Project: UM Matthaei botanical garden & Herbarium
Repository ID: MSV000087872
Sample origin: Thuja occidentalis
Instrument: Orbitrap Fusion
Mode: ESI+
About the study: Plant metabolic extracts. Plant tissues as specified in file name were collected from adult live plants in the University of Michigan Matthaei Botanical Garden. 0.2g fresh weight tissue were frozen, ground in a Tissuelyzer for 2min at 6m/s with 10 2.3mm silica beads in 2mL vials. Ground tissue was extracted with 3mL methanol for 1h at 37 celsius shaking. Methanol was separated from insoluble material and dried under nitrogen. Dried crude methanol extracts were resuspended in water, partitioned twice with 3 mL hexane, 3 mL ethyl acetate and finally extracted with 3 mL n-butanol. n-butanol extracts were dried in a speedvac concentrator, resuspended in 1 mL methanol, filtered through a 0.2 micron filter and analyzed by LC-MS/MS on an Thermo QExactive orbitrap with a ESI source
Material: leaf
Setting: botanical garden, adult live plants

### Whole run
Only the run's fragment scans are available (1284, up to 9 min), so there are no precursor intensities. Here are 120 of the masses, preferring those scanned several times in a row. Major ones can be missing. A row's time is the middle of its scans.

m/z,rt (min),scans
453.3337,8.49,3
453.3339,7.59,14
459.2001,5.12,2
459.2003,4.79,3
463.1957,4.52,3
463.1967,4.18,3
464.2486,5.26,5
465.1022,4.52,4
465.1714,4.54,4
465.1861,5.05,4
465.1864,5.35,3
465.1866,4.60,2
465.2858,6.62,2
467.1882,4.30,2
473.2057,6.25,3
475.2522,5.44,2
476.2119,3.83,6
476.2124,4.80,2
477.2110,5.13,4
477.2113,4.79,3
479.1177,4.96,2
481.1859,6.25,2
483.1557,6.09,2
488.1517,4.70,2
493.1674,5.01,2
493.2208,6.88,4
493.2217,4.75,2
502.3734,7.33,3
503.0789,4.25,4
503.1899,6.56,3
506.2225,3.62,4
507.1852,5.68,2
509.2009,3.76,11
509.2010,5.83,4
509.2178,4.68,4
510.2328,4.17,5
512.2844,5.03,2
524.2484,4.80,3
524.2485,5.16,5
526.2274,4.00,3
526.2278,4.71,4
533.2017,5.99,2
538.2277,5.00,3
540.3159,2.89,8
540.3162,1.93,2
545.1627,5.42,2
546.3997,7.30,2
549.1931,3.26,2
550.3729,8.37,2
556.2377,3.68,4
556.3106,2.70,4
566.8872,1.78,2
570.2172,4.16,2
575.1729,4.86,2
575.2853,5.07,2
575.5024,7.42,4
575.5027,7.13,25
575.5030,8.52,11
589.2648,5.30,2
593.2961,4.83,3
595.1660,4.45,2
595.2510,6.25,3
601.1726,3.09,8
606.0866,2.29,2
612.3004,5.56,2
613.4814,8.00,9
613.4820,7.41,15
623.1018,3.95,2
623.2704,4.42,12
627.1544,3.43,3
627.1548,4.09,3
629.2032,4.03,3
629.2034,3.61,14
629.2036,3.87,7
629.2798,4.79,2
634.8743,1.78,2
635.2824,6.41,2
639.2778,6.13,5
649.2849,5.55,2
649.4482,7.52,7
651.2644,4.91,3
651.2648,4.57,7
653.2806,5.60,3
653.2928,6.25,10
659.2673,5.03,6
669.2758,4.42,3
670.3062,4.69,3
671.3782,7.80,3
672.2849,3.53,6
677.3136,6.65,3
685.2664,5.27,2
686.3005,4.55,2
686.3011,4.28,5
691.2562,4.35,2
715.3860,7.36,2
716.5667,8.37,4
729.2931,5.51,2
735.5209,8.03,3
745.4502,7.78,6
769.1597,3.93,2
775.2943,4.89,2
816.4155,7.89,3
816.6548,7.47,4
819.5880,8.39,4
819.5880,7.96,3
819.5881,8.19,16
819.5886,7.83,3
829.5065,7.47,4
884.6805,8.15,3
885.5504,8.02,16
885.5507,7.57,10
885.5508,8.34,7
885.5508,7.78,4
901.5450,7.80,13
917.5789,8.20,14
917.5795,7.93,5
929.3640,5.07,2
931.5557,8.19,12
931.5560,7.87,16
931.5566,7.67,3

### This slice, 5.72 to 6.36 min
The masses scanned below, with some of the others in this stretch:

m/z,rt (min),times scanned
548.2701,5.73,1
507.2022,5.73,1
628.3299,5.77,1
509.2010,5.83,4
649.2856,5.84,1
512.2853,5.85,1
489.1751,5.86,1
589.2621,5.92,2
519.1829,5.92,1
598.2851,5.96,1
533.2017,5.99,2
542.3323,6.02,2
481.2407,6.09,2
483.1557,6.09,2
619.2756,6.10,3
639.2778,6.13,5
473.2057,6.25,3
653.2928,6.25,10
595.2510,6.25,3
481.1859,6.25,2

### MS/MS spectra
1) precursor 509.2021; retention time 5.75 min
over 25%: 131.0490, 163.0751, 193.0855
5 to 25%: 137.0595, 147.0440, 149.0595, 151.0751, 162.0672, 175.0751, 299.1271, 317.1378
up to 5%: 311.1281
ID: The ion is C25H33O11+.
Fragment ions:
- m/z 317.1378 C18H21O5+
- m/z 311.1281 C19H19O4+
- m/z 299.1271 C18H19O4+
- m/z 193.0855 C11H13O3+
- m/z 175.0751 C11H11O2+
- m/z 163.0751 C10H11O2+
- m/z 151.0751 C9H11O2+
- m/z 149.0595 C9H9O2+
- m/z 147.0440 C9H7O2+
- m/z 137.0595 C8H9O2+
- m/z 131.0490 C9H7O+

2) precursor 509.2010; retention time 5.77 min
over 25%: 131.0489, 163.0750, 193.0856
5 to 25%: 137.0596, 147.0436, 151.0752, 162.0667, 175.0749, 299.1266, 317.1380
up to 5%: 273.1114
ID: The ion is C25H33O11+.
Fragment ions:
- m/z 317.1380 C18H21O5+
- m/z 299.1266 C18H19O4+
- m/z 273.1114 C16H17O4+
- m/z 193.0856 C11H13O3+
- m/z 175.0749 C11H11O2+
- m/z 163.0750 C10H11O2+
- m/z 151.0752 C9H11O2+
- m/z 147.0436 C9H7O2+
- m/z 137.0596 C8H9O2+
- m/z 131.0489 C9H7O+

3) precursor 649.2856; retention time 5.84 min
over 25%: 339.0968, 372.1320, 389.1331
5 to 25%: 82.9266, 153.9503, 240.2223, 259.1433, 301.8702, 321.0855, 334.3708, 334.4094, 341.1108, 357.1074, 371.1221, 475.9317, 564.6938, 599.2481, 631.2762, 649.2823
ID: Tentative composition C34H41N4O9+.
Fragment ions:
- m/z 649.2823 precursor
- m/z 631.2762 C34H39N4O8+ (loss of H2O)
- m/z 599.2481 C33H35N4O7+
- m/z 389.1331 C19H21N2O7+
- m/z 372.1320 C19H20N2O6+•
- m/z 371.1221 C16H21NO9+•
- m/z 357.1074 C18H17N2O6+
- m/z 339.0968 C18H15N2O5+
- m/z 259.1433 C15H19N2O2+

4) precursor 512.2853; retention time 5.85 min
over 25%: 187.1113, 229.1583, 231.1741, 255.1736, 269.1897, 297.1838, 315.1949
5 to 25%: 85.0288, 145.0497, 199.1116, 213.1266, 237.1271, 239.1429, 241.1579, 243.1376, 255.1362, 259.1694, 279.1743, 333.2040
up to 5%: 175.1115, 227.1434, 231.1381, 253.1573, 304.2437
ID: C26H42NO9+; most likely C26H38O9 as [M+NH4]+. No structure assigned.
Fragment ions:
- m/z 315.1949 C20H27O3+
- m/z 279.1743 C20H23O+
- m/z 269.1897 C19H25O+
- m/z 259.1694 C17H23O2+
- m/z 255.1736 C18H23O+
- m/z 243.1376 C16H19O2+
- m/z 241.1579 C17H21O+
- m/z 239.1429 C17H19O+
- m/z 237.1271 C17H17O+
- m/z 231.1741 C16H23O+
- m/z 231.1381 C15H19O2+
- m/z 229.1583 C16H21O+
- m/z 227.1434 C16H19O+
- m/z 213.1266 C15H17O+
- m/z 199.1116 C14H15O+
- m/z 187.1113 C13H15O+
- m/z 175.1115 C12H15O+
- m/z 145.0497 C6H9O4+
- m/z 85.0288 C4H5O2+

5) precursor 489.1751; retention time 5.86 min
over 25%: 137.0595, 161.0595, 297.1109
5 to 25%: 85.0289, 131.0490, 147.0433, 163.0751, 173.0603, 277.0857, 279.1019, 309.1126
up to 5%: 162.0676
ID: The ion is C25H29O10+.
Fragment ions:
- m/z 309.1126 C19H17O4+
- m/z 297.1109 C18H17O4+
- m/z 279.1019 C18H15O3+
- m/z 277.0857 C18H13O3+
- m/z 173.0603 C11H9O2+
- m/z 163.0751 C10H11O2+
- m/z 161.0595 C10H9O2+
- m/z 147.0433 C9H7O2+
- m/z 137.0595 C8H9O2+
- m/z 131.0490 C9H7O+
- m/z 85.0289 C4H5O2+

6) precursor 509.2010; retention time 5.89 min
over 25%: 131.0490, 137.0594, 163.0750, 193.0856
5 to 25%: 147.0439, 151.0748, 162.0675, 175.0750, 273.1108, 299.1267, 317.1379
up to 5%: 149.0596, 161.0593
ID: The ion is C25H33O11+.
Fragment ions:
- m/z 317.1379 C18H21O5+
- m/z 299.1267 C18H19O4+
- m/z 193.0856 C11H13O3+
- m/z 175.0750 C11H11O2+
- m/z 163.0750 C10H11O2+
- m/z 161.0593 C10H9O2+
- m/z 151.0748 C9H11O2+
- m/z 149.0596 C9H9O2+
- m/z 147.0439 C9H7O2+
- m/z 137.0594 C8H9O2+
- m/z 131.0490 C9H7O+

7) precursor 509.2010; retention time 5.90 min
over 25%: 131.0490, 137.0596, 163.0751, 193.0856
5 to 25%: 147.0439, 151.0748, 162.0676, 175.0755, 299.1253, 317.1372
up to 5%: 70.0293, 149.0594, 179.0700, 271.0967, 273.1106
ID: The ion is C25H33O11+.
Fragment ions:
- m/z 317.1372 C18H21O5+
- m/z 271.0967 C16H15O4+
- m/z 193.0856 C11H13O3+
- m/z 179.0700 C10H11O3+
- m/z 175.0755 C11H11O2+
- m/z 163.0751 C10H11O2+
- m/z 151.0748 C9H11O2+
- m/z 149.0594 C9H9O2+
- m/z 147.0439 C9H7O2+
- m/z 137.0596 C8H9O2+
- m/z 131.0490 C9H7O+

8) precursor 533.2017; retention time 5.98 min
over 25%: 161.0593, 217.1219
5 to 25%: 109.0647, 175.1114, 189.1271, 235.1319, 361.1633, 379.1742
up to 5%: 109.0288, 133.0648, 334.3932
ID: The ion is C27H33O11+.
Fragment ions:
- m/z 379.1742 C20H27O7+
- m/z 361.1633 C20H25O6+
- m/z 235.1319 C14H19O3+
- m/z 217.1219 C14H17O2+
- m/z 189.1271 C13H17O+
- m/z 175.1114 C12H15O+
- m/z 161.0593 C10H9O2+
- m/z 133.0648 C9H9O+
- m/z 109.0647 C7H9O+
- m/z 109.0288 C6H5O2+

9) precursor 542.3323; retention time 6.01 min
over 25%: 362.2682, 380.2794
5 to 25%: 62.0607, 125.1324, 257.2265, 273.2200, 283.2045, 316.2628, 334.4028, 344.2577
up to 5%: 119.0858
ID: C28H48NO9+; most likely C28H47NO9 as [M+H]+. No structure assigned.
Fragment ions:
- m/z 380.2794 C22H38NO4+
- m/z 362.2682 C22H36NO3+
- m/z 344.2577 C22H34NO2+
- m/z 316.2628 C21H34NO+
- m/z 283.2045 C20H27O+
- m/z 257.2265 C19H29+
- m/z 125.1324 C9H17+
- m/z 119.0858 C9H11+
- m/z 62.0607 C2H8NO+

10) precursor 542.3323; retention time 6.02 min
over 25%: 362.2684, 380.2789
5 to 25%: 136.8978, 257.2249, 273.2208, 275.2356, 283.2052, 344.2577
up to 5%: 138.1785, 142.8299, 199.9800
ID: C28H48NO9+; most likely C28H47NO9 as [M+H]+. No structure assigned.
Fragment ions:
- m/z 380.2789 C22H38NO4+
- m/z 362.2684 C22H36NO3+
- m/z 344.2577 C22H34NO2+
- m/z 283.2052 C20H27O+
- m/z 273.2208 C19H29O+

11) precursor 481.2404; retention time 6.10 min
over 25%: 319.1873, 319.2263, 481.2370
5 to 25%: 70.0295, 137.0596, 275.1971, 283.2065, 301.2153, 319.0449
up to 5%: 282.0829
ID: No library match. Formula: undetermined. Precursor loses C6H10O5 to 319.1873. Small ions: 70.0295 C3H4NO+.

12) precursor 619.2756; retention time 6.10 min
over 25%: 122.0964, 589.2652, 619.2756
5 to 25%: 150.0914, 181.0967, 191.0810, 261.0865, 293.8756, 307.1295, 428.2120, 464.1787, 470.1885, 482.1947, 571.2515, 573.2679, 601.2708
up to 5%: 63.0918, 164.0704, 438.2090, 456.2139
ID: C33H39N4O8+; most likely C33H38N4O8 as [M+H]+. No structure assigned.
Fragment ions:
- m/z 619.2756 precursor
- m/z 589.2652 C32H37N4O7+ (loss of CH2O)
- m/z 470.1885 C31H24N3O2+
- m/z 456.2139 C24H30N3O6+
- m/z 428.2120 C30H26N3+
- m/z 307.1295 C15H19N2O5+
- m/z 261.0865 C13H13N2O4+
- m/z 191.0810 C10H11N2O2+
- m/z 181.0967 C9H13N2O2+
- m/z 164.0704 C9H10NO2+
- m/z 150.0914 C9H12NO+
- m/z 122.0964 C8H12N+

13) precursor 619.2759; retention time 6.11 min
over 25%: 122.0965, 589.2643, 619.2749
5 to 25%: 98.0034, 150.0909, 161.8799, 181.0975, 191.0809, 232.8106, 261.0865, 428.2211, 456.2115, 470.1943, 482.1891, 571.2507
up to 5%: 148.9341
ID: C33H39N4O8+; most likely C33H38N4O8 as [M+H]+. No structure assigned.
Fragment ions:
- m/z 619.2749 precursor
- m/z 589.2643 C32H37N4O7+ (loss of CH2O)
- m/z 456.2115 C24H30N3O6+
- m/z 261.0865 C13H13N2O4+
- m/z 191.0809 C10H11N2O2+
- m/z 181.0975 C9H13N2O2+
- m/z 150.0909 C9H12NO+
- m/z 122.0965 C8H12N+

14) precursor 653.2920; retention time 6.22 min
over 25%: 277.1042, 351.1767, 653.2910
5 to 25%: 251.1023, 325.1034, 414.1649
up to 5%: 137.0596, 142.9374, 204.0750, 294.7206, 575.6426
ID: Tentative composition C34H46NaO11+.
Fragment ions:
- m/z 653.2910 precursor
- m/z 414.1649 C21H27NaO7+•
- m/z 351.1767 C17H28NaO6+
- m/z 325.1034 C17H18NaO5+
- m/z 277.1042 C13H18NaO5+
- m/z 137.0596 C8H9O2+

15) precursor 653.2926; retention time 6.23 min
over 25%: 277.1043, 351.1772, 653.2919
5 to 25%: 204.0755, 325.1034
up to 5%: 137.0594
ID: Tentative composition C34H46NaO11+.
Fragment ions:
- m/z 653.2919 precursor
- m/z 351.1772 C17H28NaO6+
- m/z 325.1034 C17H18NaO5+
- m/z 277.1043 C13H18NaO5+
- m/z 204.0755 C10H13NaO3+•
- m/z 137.0594 C8H9O2+

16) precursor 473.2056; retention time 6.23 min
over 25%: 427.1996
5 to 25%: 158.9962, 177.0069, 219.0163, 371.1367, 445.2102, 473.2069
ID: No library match. Formula: undetermined. Precursor loses CO to 445.2102, CH2O2 to 427.1996.

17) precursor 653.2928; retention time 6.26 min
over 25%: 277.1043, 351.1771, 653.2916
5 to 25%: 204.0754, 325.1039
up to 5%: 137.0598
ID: Tentative composition C34H46NaO11+.
Fragment ions:
- m/z 653.2916 precursor
- m/z 351.1771 C17H28NaO6+
- m/z 325.1039 C17H18NaO5+
- m/z 277.1043 C13H18NaO5+
- m/z 204.0754 C10H13NaO3+•
- m/z 137.0598 C8H9O2+

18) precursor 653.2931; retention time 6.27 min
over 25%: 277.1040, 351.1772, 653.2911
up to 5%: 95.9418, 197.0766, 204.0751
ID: Tentative composition C34H46NaO11+.
Fragment ions:
- m/z 653.2911 precursor
- m/z 351.1772 C17H28NaO6+
- m/z 277.1040 C13H18NaO5+

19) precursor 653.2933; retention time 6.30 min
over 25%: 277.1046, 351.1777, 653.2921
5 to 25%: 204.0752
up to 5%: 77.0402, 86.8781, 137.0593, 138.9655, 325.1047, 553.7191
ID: Tentative composition C34H46NaO11+.
Fragment ions:
- m/z 653.2921 precursor
- m/z 351.1777 C17H28NaO6+
- m/z 325.1047 C17H18NaO5+
- m/z 277.1046 C13H18NaO5+
- m/z 204.0752 C10H13NaO3+•
- m/z 137.0593 C8H9O2+

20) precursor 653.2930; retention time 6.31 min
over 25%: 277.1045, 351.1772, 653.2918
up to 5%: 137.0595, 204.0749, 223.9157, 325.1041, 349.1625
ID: Tentative composition C34H46NaO11+.
Fragment ions:
- m/z 653.2918 precursor
- m/z 351.1772 C17H28NaO6+
- m/z 349.1625 C17H26NaO6+
- m/z 325.1041 C17H18NaO5+
- m/z 277.1045 C13H18NaO5+
- m/z 204.0749 C10H13NaO3+•
- m/z 137.0595 C8H9O2+

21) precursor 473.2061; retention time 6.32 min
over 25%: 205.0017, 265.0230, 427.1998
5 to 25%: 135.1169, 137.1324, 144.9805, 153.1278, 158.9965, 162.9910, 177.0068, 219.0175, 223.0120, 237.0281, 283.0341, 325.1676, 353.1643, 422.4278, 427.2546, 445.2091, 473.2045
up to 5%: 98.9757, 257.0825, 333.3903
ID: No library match. Formula: undetermined. Precursor loses CH2O2 to 427.1998. Small ions: 153.1278 C10H17O+, 137.1324 C10H17+, 135.1169 C10H15+.

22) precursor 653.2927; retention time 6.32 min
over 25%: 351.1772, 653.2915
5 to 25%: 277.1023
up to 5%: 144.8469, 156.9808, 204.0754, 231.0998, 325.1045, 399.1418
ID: Tentative composition C34H46NaO11+.
Fragment ions:
- m/z 653.2915 precursor
- m/z 399.1418 C20H24NaO7+
- m/z 351.1772 C17H28NaO6+
- m/z 325.1045 C17H18NaO5+
- m/z 277.1023 C22H13+
- m/z 231.0998 C12H16NaO3+
- m/z 204.0754 C10H13NaO3+•

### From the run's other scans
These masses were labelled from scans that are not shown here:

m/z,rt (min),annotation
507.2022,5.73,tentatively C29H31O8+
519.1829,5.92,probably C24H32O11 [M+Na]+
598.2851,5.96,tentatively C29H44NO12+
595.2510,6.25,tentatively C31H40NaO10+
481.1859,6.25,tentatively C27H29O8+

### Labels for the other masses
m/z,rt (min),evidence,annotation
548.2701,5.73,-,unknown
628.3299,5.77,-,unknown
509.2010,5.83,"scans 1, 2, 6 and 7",C25H33O11+
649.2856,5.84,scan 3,tentatively C34H41N4O9+
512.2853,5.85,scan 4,probably C26H38O9 [M+NH4]+
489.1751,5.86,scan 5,C25H29O10+
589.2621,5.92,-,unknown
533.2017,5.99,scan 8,C27H33O11+
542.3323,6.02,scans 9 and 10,probably C28H47NO9 [M+H]+
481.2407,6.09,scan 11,unknown
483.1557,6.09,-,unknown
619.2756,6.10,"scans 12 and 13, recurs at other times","probably C33H38N4O8 [M+H]+ (perhaps background, or a peak's tail)"
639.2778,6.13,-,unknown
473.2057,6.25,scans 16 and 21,unknown
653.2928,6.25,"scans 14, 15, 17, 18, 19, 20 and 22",tentatively C34H46NaO11+